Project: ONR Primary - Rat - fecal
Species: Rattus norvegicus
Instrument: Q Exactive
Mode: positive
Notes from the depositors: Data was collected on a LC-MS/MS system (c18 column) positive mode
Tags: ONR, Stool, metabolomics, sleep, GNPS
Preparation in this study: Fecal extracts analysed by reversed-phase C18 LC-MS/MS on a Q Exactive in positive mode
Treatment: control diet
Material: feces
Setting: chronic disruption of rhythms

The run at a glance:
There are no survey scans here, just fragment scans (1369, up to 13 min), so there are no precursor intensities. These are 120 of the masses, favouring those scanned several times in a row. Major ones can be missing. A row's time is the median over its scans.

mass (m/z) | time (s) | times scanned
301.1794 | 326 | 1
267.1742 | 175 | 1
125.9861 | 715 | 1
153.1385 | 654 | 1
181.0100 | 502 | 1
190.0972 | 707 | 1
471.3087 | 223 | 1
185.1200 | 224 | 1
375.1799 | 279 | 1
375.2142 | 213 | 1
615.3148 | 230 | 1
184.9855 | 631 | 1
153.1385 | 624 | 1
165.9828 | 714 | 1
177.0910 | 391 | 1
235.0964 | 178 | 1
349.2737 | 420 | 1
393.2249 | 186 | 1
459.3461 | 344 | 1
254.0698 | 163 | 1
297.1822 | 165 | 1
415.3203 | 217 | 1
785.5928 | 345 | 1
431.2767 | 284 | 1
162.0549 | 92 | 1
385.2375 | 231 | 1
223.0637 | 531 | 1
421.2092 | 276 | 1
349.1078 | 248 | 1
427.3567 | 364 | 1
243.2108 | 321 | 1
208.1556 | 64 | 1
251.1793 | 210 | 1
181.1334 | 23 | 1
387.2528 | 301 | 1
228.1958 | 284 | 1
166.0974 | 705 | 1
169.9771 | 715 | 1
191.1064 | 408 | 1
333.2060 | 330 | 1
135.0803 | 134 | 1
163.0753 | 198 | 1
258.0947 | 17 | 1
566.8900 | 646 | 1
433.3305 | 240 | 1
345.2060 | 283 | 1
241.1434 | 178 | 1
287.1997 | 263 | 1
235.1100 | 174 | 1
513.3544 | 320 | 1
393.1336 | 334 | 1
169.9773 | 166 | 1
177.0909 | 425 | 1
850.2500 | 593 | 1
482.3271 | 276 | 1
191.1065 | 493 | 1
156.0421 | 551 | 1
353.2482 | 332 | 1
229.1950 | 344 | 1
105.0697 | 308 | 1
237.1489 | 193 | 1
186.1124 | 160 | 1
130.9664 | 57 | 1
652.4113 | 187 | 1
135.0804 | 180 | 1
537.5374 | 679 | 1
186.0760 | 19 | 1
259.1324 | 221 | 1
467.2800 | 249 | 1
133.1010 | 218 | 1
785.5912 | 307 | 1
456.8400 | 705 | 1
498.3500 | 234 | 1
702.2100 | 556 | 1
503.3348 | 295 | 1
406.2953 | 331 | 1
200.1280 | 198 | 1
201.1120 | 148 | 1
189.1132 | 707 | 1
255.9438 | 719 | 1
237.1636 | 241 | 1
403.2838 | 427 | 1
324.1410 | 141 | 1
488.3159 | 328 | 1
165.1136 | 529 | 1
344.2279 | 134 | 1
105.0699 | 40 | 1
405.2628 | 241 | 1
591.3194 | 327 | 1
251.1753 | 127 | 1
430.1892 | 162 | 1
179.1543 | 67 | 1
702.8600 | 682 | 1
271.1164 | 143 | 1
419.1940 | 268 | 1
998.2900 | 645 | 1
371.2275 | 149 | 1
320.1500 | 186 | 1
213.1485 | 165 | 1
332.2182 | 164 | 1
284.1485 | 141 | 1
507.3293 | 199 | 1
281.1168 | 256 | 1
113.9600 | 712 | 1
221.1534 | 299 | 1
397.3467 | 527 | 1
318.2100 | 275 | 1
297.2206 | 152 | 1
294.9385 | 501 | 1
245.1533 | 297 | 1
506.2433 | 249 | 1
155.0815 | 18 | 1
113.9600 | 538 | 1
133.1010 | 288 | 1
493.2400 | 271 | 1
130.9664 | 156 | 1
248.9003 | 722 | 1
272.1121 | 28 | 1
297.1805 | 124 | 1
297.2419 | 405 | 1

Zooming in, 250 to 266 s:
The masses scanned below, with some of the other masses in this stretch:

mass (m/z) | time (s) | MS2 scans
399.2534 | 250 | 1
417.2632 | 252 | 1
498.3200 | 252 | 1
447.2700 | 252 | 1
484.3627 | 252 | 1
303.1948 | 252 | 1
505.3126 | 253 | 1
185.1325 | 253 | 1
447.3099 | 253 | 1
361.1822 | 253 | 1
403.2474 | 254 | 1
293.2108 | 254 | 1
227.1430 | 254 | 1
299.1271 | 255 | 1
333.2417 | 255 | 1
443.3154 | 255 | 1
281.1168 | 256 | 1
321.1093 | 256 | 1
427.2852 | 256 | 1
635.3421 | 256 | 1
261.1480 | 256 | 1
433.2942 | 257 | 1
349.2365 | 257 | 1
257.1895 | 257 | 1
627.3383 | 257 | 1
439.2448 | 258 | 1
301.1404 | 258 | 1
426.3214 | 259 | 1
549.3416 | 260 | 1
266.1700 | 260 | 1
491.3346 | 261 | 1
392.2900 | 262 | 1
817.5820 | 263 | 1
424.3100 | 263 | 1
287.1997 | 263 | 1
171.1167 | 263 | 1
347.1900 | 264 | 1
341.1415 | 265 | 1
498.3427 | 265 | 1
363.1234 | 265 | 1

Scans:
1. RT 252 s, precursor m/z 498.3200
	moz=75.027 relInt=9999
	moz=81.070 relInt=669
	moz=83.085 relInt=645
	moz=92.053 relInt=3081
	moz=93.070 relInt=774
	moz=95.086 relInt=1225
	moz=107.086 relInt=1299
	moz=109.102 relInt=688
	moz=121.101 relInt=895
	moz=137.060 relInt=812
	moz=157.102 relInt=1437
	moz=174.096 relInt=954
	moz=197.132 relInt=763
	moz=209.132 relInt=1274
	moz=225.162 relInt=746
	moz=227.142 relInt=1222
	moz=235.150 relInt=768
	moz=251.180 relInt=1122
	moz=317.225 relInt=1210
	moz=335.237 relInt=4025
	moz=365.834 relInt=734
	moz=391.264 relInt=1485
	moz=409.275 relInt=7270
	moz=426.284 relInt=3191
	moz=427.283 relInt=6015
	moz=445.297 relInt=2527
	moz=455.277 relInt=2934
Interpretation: Low-mass fragments fit 157.102 C12H13+, 137.060 C8H9O2+, 121.101 C9H13+, 109.102 C8H13+, 107.086 C8H11+, 95.086 C7H11+, 93.070 C7H9+, 83.085 C6H11+, 81.070 C6H9+. No formula scored well. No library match.

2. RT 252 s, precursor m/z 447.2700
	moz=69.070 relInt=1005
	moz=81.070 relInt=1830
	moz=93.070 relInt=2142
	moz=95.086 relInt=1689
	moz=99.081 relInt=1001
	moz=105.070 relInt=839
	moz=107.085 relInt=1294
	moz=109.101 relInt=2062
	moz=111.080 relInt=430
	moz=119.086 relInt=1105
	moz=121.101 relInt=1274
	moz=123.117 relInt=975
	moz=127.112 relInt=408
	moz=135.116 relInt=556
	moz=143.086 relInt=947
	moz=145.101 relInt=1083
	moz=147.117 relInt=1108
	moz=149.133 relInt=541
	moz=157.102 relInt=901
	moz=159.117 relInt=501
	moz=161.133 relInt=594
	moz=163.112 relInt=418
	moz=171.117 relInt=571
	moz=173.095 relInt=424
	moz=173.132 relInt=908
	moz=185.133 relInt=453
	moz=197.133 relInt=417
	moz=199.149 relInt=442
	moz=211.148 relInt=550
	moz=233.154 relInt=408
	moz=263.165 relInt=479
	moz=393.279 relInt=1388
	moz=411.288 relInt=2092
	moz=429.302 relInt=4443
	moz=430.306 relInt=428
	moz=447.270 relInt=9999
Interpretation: C24H40NaO6+; most likely C24H40O6 as [M+Na]+. No structure assigned. (p = 0.90). Likely class: Steroids and steroid derivatives.
Fragment ions:
- 69.070 C5H9+
- 81.070 C6H9+
- 93.070 C7H9+
- 95.086 C7H11+
- 99.081 C6H11O+
- 105.070 C8H9+
- 107.085 C8H11+
- 109.101 C8H13+
- 111.080 C7H11O+
- 119.086 C9H11+
- 121.101 C9H13+
- 123.117 C9H15+
- 127.112 C8H15O+
- 135.116 C10H15+
- 143.086 C11H11+
- 145.101 C11H13+
- 147.117 C11H15+
- 149.133 C11H17+
- 157.102 C12H13+
- 159.117 C12H15+
- 161.133 C12H17+
- 163.112 C11H15O+
- 171.117 C13H15+
- 173.095 C12H13O+
- 173.132 C13H17+
- 185.133 C14H17+
- 197.133 C15H17+
- 199.149 C15H19+
- 211.148 C16H19+
- 233.154 C15H21O2+
- 263.165 C16H23O3+ (C8H17NaO3 lost)
- 447.270 C24H40NaO6+ precursor

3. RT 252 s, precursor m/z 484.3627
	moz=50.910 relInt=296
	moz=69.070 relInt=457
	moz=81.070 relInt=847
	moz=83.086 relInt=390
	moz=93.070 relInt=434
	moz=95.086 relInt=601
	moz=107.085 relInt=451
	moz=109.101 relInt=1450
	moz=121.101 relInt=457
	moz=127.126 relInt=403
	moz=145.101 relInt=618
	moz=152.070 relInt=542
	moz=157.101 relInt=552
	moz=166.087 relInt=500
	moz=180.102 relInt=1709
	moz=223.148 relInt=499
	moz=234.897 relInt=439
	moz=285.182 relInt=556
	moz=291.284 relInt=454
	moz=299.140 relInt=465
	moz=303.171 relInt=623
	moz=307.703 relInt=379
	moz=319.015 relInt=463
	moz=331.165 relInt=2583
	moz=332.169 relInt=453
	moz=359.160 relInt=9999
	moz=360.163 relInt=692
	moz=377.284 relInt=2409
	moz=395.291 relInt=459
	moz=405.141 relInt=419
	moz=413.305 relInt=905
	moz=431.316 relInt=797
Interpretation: Best ion formula, uncertain: C27H50NO6+. Much of the strong signal is not assigned to this ion.

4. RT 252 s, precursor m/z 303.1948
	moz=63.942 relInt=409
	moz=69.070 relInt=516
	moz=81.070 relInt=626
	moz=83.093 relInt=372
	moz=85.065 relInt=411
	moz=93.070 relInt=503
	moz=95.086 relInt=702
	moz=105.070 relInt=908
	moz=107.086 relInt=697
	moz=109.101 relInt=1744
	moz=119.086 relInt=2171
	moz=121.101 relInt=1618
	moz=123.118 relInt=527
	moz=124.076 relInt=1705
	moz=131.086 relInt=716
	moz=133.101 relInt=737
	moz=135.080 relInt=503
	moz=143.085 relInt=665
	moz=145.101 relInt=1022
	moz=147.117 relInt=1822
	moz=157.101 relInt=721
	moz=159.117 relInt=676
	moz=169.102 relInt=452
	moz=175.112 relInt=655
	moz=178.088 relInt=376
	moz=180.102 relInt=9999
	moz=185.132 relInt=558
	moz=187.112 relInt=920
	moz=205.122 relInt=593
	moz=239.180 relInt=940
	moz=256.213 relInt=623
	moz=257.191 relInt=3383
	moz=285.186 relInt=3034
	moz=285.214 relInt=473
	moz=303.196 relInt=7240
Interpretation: Best ion formula, uncertain: C19H27O3+. Possibly formed in the source. (p = 0.88).
Fragment ions:
- 69.070 C5H9+
- 81.070 C6H9+
- 85.065 C5H9O+
- 93.070 C7H9+
- 95.086 C7H11+
- 105.070 C8H9+ (C11H18O3 lost)
- 107.086 C8H11+ (C11H16O3 lost)
- 109.101 C8H13+ (C11H14O3 lost)
- 119.086 C9H11+ (C10H16O3 lost)
- 121.101 C9H13+ (C10H14O3 lost)
- 123.118 C9H15+ (C10H12O3 lost)
- 131.086 C10H11+ (C9H16O3 lost)
- 133.101 C10H13+ (C9H14O3 lost)
- 135.080 C9H11O+ (C10H16O2 lost)
- 143.085 C11H11+ (C8H16O3 lost)
- 145.101 C11H13+ (C8H14O3 lost)
- 147.117 C11H15+ (C8H12O3 lost)
- 157.101 C12H13+ (C7H14O3 lost)
- 159.117 C12H15+ (C7H12O3 lost)
- 169.102 C13H13+ (C6H14O3 lost)
- 175.112 C12H15O+ (C7H12O2 lost)
- 185.132 C14H17+ (C5H10O3 lost)
- 187.112 C13H15O+ (C6H12O2 lost)
- 205.122 C13H17O2+ (C6H10O lost)
- 239.180 C18H23+ (CH2O2 + H2O lost)
- 257.191 C18H25O+ (CH2O2 lost)
- 285.186 C19H25O2+ (H2O lost)
- 303.196 C19H27O3+ precursor

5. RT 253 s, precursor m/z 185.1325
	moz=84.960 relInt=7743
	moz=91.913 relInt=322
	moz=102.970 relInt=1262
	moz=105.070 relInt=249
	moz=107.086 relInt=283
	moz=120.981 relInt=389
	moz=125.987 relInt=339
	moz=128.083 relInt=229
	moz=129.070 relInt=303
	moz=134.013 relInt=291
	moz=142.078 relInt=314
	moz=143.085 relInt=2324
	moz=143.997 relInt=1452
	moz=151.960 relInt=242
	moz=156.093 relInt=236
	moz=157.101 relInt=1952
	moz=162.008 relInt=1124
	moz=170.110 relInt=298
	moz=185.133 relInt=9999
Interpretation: Ion formula C14H17+; adduct and structure open. A better scan would help confirm this.

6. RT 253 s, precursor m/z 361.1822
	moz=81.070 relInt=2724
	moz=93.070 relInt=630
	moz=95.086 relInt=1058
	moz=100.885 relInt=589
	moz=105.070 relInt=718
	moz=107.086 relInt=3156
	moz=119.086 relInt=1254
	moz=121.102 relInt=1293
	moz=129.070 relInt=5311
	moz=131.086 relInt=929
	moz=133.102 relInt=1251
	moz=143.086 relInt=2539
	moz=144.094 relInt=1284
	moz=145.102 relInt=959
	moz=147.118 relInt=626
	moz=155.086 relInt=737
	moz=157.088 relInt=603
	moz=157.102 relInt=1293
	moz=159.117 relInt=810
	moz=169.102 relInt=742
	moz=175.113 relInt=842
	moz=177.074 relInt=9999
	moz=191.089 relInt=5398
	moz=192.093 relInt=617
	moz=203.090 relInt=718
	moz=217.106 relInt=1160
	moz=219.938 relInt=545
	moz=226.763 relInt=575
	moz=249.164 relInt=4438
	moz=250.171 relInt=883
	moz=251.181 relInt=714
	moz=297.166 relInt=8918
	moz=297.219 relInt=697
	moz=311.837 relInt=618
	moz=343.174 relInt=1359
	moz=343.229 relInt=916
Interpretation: Mass differences fit CH2O2 + H2O to 297.166. Low-mass fragments fit 169.102 C13H13+, 159.117 C12H15+, 157.102 C12H13+, 155.086 C12H11+, 147.118 C11H15+, 145.102 C11H13+, 143.086 C11H11+, 133.102 C10H13+, 131.086 C10H11+, 129.070 C10H9+, 121.102 C9H13+, 119.086 C9H11+, 107.086 C8H11+, 105.070 C8H9+, 95.086 C7H11+, 93.070 C7H9+, 81.070 C6H9+. No formula scored well. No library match.

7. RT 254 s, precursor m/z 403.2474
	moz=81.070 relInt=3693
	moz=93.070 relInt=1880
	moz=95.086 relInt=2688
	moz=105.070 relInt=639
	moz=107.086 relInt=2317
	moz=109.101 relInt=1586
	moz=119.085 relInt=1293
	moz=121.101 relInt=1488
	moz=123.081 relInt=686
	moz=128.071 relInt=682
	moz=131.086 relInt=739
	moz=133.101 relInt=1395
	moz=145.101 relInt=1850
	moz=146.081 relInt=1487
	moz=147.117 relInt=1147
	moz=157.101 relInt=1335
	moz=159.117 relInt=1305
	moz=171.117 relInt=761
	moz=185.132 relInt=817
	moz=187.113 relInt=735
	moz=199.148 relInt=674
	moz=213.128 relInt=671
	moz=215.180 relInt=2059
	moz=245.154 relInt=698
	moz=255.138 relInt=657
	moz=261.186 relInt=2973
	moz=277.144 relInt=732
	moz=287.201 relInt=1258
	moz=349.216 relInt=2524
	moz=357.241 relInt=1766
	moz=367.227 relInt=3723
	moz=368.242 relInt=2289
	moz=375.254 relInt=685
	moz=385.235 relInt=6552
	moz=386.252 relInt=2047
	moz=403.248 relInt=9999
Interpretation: Ion formula C24H35O5+; adduct and structure open. (p = 1.00).
Fragment ions:
- 81.070 C6H9+
- 93.070 C7H9+
- 95.086 C7H11+
- 105.070 C8H9+
- 107.086 C8H11+
- 109.101 C8H13+
- 119.085 C9H11+
- 121.101 C9H13+
- 123.081 C8H11O+
- 131.086 C10H11+
- 133.101 C10H13+
- 145.101 C11H13+
- 147.117 C11H15+
- 157.101 C12H13+
- 159.117 C12H15+
- 171.117 C13H15+
- 185.132 C14H17+
- 187.113 C13H15O+
- 199.148 C15H19+
- 213.128 C15H17O+ (C9H18O4 lost)
- 215.180 C16H23+ (C8H12O5 lost)
- 245.154 C16H21O2+ (C8H14O3 lost)
- 255.138 C17H19O2+ (C7H16O3 lost)
- 261.186 C17H25O2+ (C7H10O3 lost)
- 277.144 C16H21O4+ (C8H14O lost)
- 287.201 C19H27O2+ (C5H8O3 lost)
- 349.216 C24H29O2+ (3 H2O lost)
- 357.241 C23H33O3+ (CH2O2 lost)
- 367.227 C24H31O3+ (2 H2O lost)
- 375.254 C23H35O4+ (CO lost)
- 403.248 C24H35O5+ precursor

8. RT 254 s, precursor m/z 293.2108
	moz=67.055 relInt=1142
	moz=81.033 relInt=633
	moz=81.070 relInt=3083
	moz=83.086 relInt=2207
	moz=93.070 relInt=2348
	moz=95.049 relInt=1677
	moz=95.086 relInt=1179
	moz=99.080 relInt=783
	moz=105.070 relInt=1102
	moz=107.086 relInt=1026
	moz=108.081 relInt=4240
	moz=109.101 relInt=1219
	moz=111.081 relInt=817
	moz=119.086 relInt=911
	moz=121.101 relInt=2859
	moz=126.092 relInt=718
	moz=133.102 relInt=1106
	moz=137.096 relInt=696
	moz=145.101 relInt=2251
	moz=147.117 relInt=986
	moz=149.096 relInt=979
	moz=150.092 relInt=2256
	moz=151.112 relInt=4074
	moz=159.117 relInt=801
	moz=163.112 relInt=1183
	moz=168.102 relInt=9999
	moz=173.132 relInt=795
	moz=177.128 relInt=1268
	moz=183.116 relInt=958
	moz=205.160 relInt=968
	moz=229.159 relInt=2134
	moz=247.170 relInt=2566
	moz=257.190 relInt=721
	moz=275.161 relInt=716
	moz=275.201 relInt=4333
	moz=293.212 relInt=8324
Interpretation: Ion formula C18H29O3+; adduct and structure open. (p = 1.00). Likely class: Fatty Acyls.
Fragment ions:
- 67.055 C5H7+
- 81.033 C5H5O+
- 81.070 C6H9+
- 83.086 C6H11+
- 93.070 C7H9+
- 95.049 C6H7O+ (C12H22O2 lost)
- 95.086 C7H11+ (C11H18O3 lost)
- 99.080 C6H11O+ (C12H18O2 lost)
- 105.070 C8H9+ (C10H20O3 lost)
- 107.086 C8H11+ (C10H18O3 lost)
- 109.101 C8H13+ (C10H16O3 lost)
- 111.081 C7H11O+ (C11H18O2 lost)
- 119.086 C9H11+ (C9H18O3 lost)
- 121.101 C9H13+ (C9H16O3 lost)
- 133.102 C10H13+ (C8H16O3 lost)
- 137.096 C9H13O+ (C9H16O2 lost)
- 145.101 C11H13+ (C7H16O3 lost)
- 147.117 C11H15+ (C7H14O3 lost)
- 149.096 C10H13O+ (C8H16O2 lost)
- 151.112 C10H15O+ (C8H14O2 lost)
- 159.117 C12H15+ (C6H14O3 lost)
- 163.112 C11H15O+ (C7H14O2 lost)
- 173.132 C13H17+ (C5H12O3 lost)
- 177.128 C12H17O+ (C6H12O2 lost)
- 205.160 C14H21O+ (C4H8O2 lost)
- 229.159 C16H21O+
- 247.170 C16H23O2+ (C2H6O lost)
- 257.190 C18H25O+ (2 H2O lost)
- 275.201 C18H27O2+ (H2O lost)
- 293.212 C18H29O3+ precursor

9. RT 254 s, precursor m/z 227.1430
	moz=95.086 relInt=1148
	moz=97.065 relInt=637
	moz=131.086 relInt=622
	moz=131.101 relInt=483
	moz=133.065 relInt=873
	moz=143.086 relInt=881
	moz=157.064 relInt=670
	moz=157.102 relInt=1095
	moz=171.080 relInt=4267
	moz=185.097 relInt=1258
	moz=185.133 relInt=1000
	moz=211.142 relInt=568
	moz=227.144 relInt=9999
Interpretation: Ion formula C16H19O+; adduct and structure open. (p = 1.00).
Fragment ions:
- 95.086 C7H11+ (C9H8O lost)
- 97.065 C6H9O+ (C10H10 lost)
- 131.086 C10H11+ (C6H8O lost)
- 133.065 C9H9O+ (C7H10 lost)
- 143.086 C11H11+ (C5H8O lost)
- 157.102 C12H13+ (C4H6O lost)
- 171.080 C12H11O+ (C4H8 lost)
- 185.097 C13H13O+ (C3H6 lost)
- 185.133 C14H17+ (C2H2O lost)
- 227.144 C16H19O+ precursor

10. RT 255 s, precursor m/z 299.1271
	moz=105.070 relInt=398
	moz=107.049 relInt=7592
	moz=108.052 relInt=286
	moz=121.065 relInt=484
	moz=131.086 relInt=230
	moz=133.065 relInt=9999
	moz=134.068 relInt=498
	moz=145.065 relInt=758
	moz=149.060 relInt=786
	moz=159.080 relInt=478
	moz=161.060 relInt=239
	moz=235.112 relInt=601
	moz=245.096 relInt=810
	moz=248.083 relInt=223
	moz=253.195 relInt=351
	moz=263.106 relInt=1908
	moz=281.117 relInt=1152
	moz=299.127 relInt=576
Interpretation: Neutral formula C18H18O4 ([M+H]+); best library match Enterolactone, SMILES c1ccc(CC2COC(=O)C2Cc2cccc(O)c2)cc1O. Compound class: Lignans, neolignans and related compounds / Furanoid lignans.
Fragment ions:
- 105.070 C8H9+ (C10H10O4 lost)
- 107.049 C7H7O+ (C11H12O3 lost)
- 121.065 C8H9O+ (C10H10O3 lost)
- 133.065 C9H9O+ (C9H10O3 lost)
- 145.065 C10H9O+ (C8H10O3 lost)
- 149.060 C9H9O2+ (C9H10O2 lost)
- 159.080 C11H11O+ (C7H8O3 lost)
- 161.060 C10H9O2+ (C8H10O2 lost)
- 235.112 C17H15O+ (CH2O2 + H2O lost)
- 245.096 C18H13O+ (3 H2O lost)
- 263.106 C18H15O2+ (2 H2O lost)
- 281.117 C18H17O3+ (H2O lost)
- 299.127 C18H19O4+ precursor

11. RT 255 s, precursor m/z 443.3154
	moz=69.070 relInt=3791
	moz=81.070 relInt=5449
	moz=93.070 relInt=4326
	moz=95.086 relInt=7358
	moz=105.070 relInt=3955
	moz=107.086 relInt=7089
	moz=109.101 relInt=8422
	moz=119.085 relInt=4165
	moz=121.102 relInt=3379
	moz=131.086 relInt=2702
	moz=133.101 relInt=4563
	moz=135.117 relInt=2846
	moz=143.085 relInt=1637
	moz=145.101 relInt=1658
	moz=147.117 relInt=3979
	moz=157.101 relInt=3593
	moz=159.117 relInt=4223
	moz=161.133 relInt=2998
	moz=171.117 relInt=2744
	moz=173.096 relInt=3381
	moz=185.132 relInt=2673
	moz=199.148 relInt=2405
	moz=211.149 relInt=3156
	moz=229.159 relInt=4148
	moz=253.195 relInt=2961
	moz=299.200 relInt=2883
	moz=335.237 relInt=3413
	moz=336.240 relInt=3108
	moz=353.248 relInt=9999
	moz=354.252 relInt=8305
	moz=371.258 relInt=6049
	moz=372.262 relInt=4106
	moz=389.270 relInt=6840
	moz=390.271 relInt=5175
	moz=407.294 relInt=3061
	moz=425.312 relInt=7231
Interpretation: Ion formula C28H43O4+; adduct and structure open. (p = 1.00). Likely class: Steroids and steroid derivatives.
Fragment ions:
- 69.070 C5H9+
- 81.070 C6H9+
- 93.070 C7H9+
- 95.086 C7H11+
- 105.070 C8H9+
- 107.086 C8H11+
- 109.101 C8H13+
- 119.085 C9H11+
- 121.102 C9H13+
- 131.086 C10H11+
- 133.101 C10H13+
- 135.117 C10H15+
- 143.085 C11H11+
- 145.101 C11H13+
- 147.117 C11H15+
- 157.101 C12H13+
- 159.117 C12H15+
- 161.133 C12H17+
- 171.117 C13H15+
- 173.096 C12H13O+
- 185.132 C14H17+
- 199.148 C15H19+
- 211.149 C16H19+
- 229.159 C16H21O+
- 253.195 C19H25+ (C9H18O4 lost)
- 299.200 C20H27O2+ (C8H16O2 lost)
- 353.248 C24H33O2+ (C4H10O2 lost)
- 371.258 C24H35O3+ (C4H8O lost)
- 389.270 C24H37O4+ (C4H6 lost)
- 407.294 C28H39O2+ (2 H2O lost)

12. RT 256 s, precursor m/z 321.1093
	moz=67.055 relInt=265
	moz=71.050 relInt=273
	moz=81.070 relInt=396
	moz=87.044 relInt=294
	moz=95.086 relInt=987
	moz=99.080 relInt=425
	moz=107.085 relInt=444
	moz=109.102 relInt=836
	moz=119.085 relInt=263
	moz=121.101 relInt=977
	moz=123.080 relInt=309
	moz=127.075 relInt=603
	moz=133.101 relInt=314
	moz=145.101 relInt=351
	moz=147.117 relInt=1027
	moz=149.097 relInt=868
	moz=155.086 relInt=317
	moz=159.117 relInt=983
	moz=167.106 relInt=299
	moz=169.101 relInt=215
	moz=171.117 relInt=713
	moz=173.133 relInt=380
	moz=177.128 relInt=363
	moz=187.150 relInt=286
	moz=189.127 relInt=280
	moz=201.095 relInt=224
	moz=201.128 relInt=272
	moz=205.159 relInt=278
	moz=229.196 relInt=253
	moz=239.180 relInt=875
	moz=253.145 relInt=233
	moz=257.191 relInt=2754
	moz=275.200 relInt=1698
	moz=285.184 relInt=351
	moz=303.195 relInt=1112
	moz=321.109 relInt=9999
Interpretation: Appears at about the same time as scan 10, and together they fit one molecule, C18H18O4, as [M+H]+ there and [M+Na]+ here. That would make the ion C18H18NaO4+.
Fragment ions:
- 67.055 C5H7+
- 71.050 C4H7O+
- 81.070 C6H9+
- 87.044 C4H7O2+
- 95.086 C7H11+
- 99.080 C6H11O+
- 107.085 C8H11+
- 109.102 C8H13+
- 119.085 C9H11+
- 121.101 C9H13+
- 123.080 C8H11O+ (C10H7NaO3 lost)
- 127.075 C7H11O2+ (C11H7NaO2 lost)
- 133.101 C10H13+ (C8H5NaO4 lost)
- 145.101 C11H13+ (C7H5NaO4 lost)
- 147.117 C11H15+ (C7H3NaO4 lost)
- 149.097 C10H13O+ (C8H5NaO3 lost)
- 155.086 C12H11+ (C6H7NaO4 lost)
- 159.117 C12H15+ (C6H3NaO4 lost)
- 167.106 C10H15O2+ (C8H3NaO2 lost)
- 169.101 C13H13+ (C5H5NaO4 lost)
- 171.117 C13H15+ (C5H3NaO4 lost)
- 201.128 C14H17O+ (C4HNaO3 lost)
- 321.109 C18H18NaO4+ precursor
Structure candidates for C18H18O4 [M+Na]+, most likely first:
- metochalcone, COc1ccc(C=CC(=O)c2ccc(OC)cc2OC)cc1: 0.21
- 5,7-dimethoxy-8-methyl-2-phenyl-2,3-dihydrochromen-4-one, COc1cc(OC)c2c(c1C)OC(c1ccccc1)CC2=O: 0.03
- not listed: 0.76

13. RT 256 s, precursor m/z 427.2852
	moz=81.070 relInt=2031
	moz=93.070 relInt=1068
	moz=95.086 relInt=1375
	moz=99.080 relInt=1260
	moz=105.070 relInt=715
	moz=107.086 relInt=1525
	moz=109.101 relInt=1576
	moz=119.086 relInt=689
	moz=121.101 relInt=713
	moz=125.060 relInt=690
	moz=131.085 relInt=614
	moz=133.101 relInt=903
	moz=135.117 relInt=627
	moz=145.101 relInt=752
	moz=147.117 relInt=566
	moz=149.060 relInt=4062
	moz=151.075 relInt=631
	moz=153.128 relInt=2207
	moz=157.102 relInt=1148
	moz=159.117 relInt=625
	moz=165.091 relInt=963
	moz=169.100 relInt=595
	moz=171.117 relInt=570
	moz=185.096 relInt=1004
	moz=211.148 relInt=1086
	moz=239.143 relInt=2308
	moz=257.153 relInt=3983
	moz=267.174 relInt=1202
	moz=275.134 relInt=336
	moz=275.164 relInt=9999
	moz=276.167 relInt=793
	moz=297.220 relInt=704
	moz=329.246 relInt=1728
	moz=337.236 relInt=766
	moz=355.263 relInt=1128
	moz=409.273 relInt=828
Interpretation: Best ion formula, uncertain: C27H39O4+. (p = 0.87).
Fragment ions:
- 81.070 C6H9+
- 93.070 C7H9+
- 95.086 C7H11+
- 99.080 C6H11O+
- 105.070 C8H9+
- 107.086 C8H11+
- 109.101 C8H13+
- 119.086 C9H11+
- 121.101 C9H13+
- 125.060 C7H9O2+
- 131.085 C10H11+
- 133.101 C10H13+
- 135.117 C10H15+
- 145.101 C11H13+
- 147.117 C11H15+
- 149.060 C9H9O2+
- 151.075 C9H11O2+
- 153.128 C10H17O+
- 157.102 C12H13+
- 159.117 C12H15+
- 165.091 C10H13O2+
- 169.100 C13H13+
- 171.117 C13H15+
- 185.096 C13H13O+
- 211.148 C16H19+
- 239.143 C17H19O+ (C10H20O3 lost)
- 257.153 C17H21O2+ (C10H18O2 lost)
- 267.174 C19H23O+ (C8H16O3 lost)
- 275.164 C17H23O3+ (C10H16O lost)
- 355.263 C24H35O2+ (C3H4O2 lost)
- 409.273 C27H37O3+ (H2O lost)

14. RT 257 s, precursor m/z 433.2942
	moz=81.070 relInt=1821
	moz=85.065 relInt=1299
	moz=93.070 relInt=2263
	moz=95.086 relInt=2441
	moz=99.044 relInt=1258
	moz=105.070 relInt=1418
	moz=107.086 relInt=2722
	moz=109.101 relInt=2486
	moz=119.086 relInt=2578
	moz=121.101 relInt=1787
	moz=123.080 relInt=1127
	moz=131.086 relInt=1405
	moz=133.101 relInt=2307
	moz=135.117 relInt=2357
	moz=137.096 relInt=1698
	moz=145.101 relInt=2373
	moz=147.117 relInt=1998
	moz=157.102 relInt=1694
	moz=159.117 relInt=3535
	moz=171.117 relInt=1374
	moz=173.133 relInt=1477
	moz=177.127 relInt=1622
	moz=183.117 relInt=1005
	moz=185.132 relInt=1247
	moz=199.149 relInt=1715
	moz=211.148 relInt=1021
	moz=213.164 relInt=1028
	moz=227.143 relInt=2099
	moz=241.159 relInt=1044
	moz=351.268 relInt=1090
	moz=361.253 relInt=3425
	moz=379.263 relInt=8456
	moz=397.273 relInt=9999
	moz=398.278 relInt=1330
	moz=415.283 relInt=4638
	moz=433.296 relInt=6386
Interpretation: Ion formula C26H41O5+; adduct and structure open. (p = 0.99).
Fragment ions:
- 81.070 C6H9+
- 85.065 C5H9O+
- 93.070 C7H9+
- 95.086 C7H11+
- 99.044 C5H7O2+
- 105.070 C8H9+
- 107.086 C8H11+
- 109.101 C8H13+
- 119.086 C9H11+
- 121.101 C9H13+
- 123.080 C8H11O+
- 131.086 C10H11+
- 133.101 C10H13+
- 135.117 C10H15+
- 137.096 C9H13O+
- 145.101 C11H13+
- 147.117 C11H15+
- 157.102 C12H13+
- 159.117 C12H15+
- 171.117 C13H15+
- 173.133 C13H17+
- 177.127 C12H17O+
- 183.117 C14H15+
- 185.132 C14H17+
- 199.149 C15H19+
- 211.148 C16H19+
- 213.164 C16H21+
- 227.143 C16H19O+
- 241.159 C17H21O+ (C9H20O4 lost)
- 351.268 C25H35O+
- 361.253 C26H33O+
- 379.263 C26H35O2+ (3 H2O lost)
- 397.273 C26H37O3+ (2 H2O lost)
- 433.296 C26H41O5+ precursor
Structure candidates for C26H40O5 [M+H]+, most likely first:
- CCC1C(=O)C2C3CCC(C(C)CCC(=O)O)C3(C)CC(=O)C2C2(C)CCC(O)CC12: 0.11
- not listed: 0.89

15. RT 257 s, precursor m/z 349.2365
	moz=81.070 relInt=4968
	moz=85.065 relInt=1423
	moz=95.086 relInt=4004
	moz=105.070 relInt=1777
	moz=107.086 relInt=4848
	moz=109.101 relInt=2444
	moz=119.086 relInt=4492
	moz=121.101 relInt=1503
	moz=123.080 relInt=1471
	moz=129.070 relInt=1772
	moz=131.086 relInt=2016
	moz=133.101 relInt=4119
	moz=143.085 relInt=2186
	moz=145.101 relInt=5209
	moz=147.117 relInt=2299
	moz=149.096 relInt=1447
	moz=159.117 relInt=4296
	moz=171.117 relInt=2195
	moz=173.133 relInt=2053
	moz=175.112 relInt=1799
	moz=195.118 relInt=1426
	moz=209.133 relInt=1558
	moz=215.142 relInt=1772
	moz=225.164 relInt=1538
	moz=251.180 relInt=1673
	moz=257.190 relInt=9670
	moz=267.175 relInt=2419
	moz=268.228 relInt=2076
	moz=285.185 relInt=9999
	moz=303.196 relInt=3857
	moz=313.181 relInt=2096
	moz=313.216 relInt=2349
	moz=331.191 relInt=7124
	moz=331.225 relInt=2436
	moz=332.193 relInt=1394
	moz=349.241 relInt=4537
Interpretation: C21H33O4+; most likely C21H32O4 as [M+H]+. No structure assigned. (p = 0.71).
Fragment ions:
- 81.070 C6H9+
- 85.065 C5H9O+
- 95.086 C7H11+
- 105.070 C8H9+
- 107.086 C8H11+
- 109.101 C8H13+
- 119.086 C9H11+
- 121.101 C9H13+
- 123.080 C8H11O+
- 129.070 C10H9+
- 131.086 C10H11+
- 133.101 C10H13+
- 143.085 C11H11+
- 145.101 C11H13+
- 147.117 C11H15+
- 149.096 C10H13O+
- 159.117 C12H15+ (C9H18O4 lost)
- 171.117 C13H15+ (C8H18O4 lost)
- 173.133 C13H17+ (C8H16O4 lost)
- 175.112 C12H15O+ (C9H18O3 lost)
- 215.142 C15H19O+ (C6H14O3 lost)
- 251.180 C19H23+
- 257.190 C18H25O+ (C3H8O3 lost)
- 267.175 C19H23O+
- 285.185 C19H25O2+
- 303.196 C19H27O3+ (C2H6O lost)
- 313.216 C21H29O2+ (2 H2O lost)
- 349.241 C21H33O4+ precursor
Structure candidates, most likely first:
- Alfadolone, CC12CC(=O)C3C(CCC4CC(O)CCC43C)C1CCC2C(=O)CO as [M+H]+: 0.21
- CC(=O)C1(O)CCC2C3CCC4CC(O)CCC4(C)C3C(=O)CC21C as [M+H]+: 0.11
- CC12CCCCC1CCC1C2C2CC3(C(O)O2)C(C(=O)CO)CCC13 as [M+H]+: 0.07
- CC12CCC(O)CC1CCC1C2C(O)CC2(C)C1CCC2(O)C(=O)CO as [M+H-H2O]+: 0.07
- CC(=O)C1CCC2C3CCC4CC(O)C(O)CC4(C)C3C(=O)CC12C as [M+H]+: 0.05
- not listed: 0.49

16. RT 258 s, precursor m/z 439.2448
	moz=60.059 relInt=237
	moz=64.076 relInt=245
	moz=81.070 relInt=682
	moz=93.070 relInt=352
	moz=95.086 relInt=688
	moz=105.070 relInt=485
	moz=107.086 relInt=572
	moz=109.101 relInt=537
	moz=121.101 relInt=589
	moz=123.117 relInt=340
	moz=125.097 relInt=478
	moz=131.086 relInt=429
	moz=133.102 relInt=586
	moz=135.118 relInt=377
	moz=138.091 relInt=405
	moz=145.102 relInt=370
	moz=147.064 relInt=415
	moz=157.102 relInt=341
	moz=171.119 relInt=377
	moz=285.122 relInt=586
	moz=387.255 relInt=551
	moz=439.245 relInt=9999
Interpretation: Ion formula C25H36NaO5+; adduct and structure open. This ion alone may not settle the call. (p = 0.94).
Fragment ions:
- 81.070 C6H9+
- 93.070 C7H9+
- 95.086 C7H11+
- 105.070 C8H9+
- 107.086 C8H11+
- 109.101 C8H13+
- 121.101 C9H13+
- 123.117 C9H15+
- 125.097 C8H13O+
- 131.086 C10H11+
- 133.102 C10H13+
- 135.118 C10H15+
- 145.102 C11H13+
- 157.102 C12H13+
- 387.255 C24H35O4+ (CHNaO lost)
- 439.245 C25H36NaO5+ precursor

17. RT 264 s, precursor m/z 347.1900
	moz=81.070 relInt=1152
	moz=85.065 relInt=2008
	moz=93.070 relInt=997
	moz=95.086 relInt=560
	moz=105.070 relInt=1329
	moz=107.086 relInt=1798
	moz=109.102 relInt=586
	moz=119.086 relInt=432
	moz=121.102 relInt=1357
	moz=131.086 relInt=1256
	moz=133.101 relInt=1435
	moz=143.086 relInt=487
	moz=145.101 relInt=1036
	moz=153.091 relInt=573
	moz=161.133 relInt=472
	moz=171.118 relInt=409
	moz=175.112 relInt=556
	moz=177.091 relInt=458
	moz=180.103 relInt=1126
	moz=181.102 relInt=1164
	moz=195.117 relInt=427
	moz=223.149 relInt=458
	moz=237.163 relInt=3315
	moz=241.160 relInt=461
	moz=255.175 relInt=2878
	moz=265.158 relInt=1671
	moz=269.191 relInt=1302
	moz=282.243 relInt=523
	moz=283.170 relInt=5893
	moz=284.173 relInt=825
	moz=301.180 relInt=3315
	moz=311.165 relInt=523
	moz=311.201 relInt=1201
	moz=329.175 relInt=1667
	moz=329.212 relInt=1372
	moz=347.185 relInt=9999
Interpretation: Low-mass fragments fit 161.133 C12H17+, 153.091 C9H13O2+, 145.101 C11H13+, 143.086 C11H11+, 133.101 C10H13+, 131.086 C10H11+, 121.102 C9H13+, 119.086 C9H11+, 109.102 C8H13+, 107.086 C8H11+, 105.070 C8H9+, 95.086 C7H11+, 93.070 C7H9+, 85.065 C5H9O+, 81.070 C6H9+. No formula scored well. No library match.

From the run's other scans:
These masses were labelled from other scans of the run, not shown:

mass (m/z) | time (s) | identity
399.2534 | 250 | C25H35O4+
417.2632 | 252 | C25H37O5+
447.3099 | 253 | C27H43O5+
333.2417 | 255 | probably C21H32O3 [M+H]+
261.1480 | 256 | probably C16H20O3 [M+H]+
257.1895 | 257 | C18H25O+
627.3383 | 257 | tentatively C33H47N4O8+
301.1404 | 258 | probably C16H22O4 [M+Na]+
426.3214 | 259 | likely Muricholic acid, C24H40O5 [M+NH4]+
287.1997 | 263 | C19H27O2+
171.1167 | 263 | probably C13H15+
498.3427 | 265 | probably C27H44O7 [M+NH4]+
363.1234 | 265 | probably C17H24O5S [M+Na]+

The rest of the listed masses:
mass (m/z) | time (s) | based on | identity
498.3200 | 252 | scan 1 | unassigned
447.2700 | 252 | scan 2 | probably C24H40O6 [M+Na]+
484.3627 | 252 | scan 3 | tentatively C27H50NO6+ (the spectrum may be mixed)
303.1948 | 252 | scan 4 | tentatively C19H27O3+
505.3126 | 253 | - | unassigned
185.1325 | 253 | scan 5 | probably C14H17+
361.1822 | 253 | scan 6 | unassigned
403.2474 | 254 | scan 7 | C24H35O5+
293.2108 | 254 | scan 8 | C18H29O3+
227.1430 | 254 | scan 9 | C16H19O+
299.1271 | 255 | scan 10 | putatively Enterolactone, C18H18O4 [M+H]+
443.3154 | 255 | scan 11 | C28H43O4+
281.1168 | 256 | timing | probably [M+H-H2O]+ of the molecule that gives 299.1271 (putatively Enterolactone)
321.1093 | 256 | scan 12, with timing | probably [M+Na]+ of the molecule that gives 299.1271 (putatively Enterolactone)
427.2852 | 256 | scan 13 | tentatively C27H39O4+
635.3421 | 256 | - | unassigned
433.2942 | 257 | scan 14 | C26H41O5+
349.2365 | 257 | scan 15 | probably C21H32O4 [M+H]+
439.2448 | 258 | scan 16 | probably C25H36NaO5+
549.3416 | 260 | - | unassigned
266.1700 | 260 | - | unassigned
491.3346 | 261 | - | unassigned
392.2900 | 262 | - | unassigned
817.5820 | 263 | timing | probably [2M+H]+ of the molecule that gives 426.3214 (likely Muricholic acid)
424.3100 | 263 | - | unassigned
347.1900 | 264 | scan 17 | unassigned
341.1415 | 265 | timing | probably [M+H]+ of the molecule that gives 363.1234 (C17H24O5S)

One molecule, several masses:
- At 255 s, 3 masses probably come from one molecule, putatively Enterolactone (C18H18O4): 299.1271 [M+H]+, 321.1093 [M+Na]+ and 281.1168 [M+H-H2O]+.
- At 259 s, 2 masses probably come from one molecule, likely Muricholic acid (C24H40O5): 426.3214 [M+NH4]+ and 817.5820 [2M+H]+.
- At 265 s, 2 masses probably come from one molecule, C17H24O5S: 363.1234 [M+Na]+ and 341.1415 [M+H]+.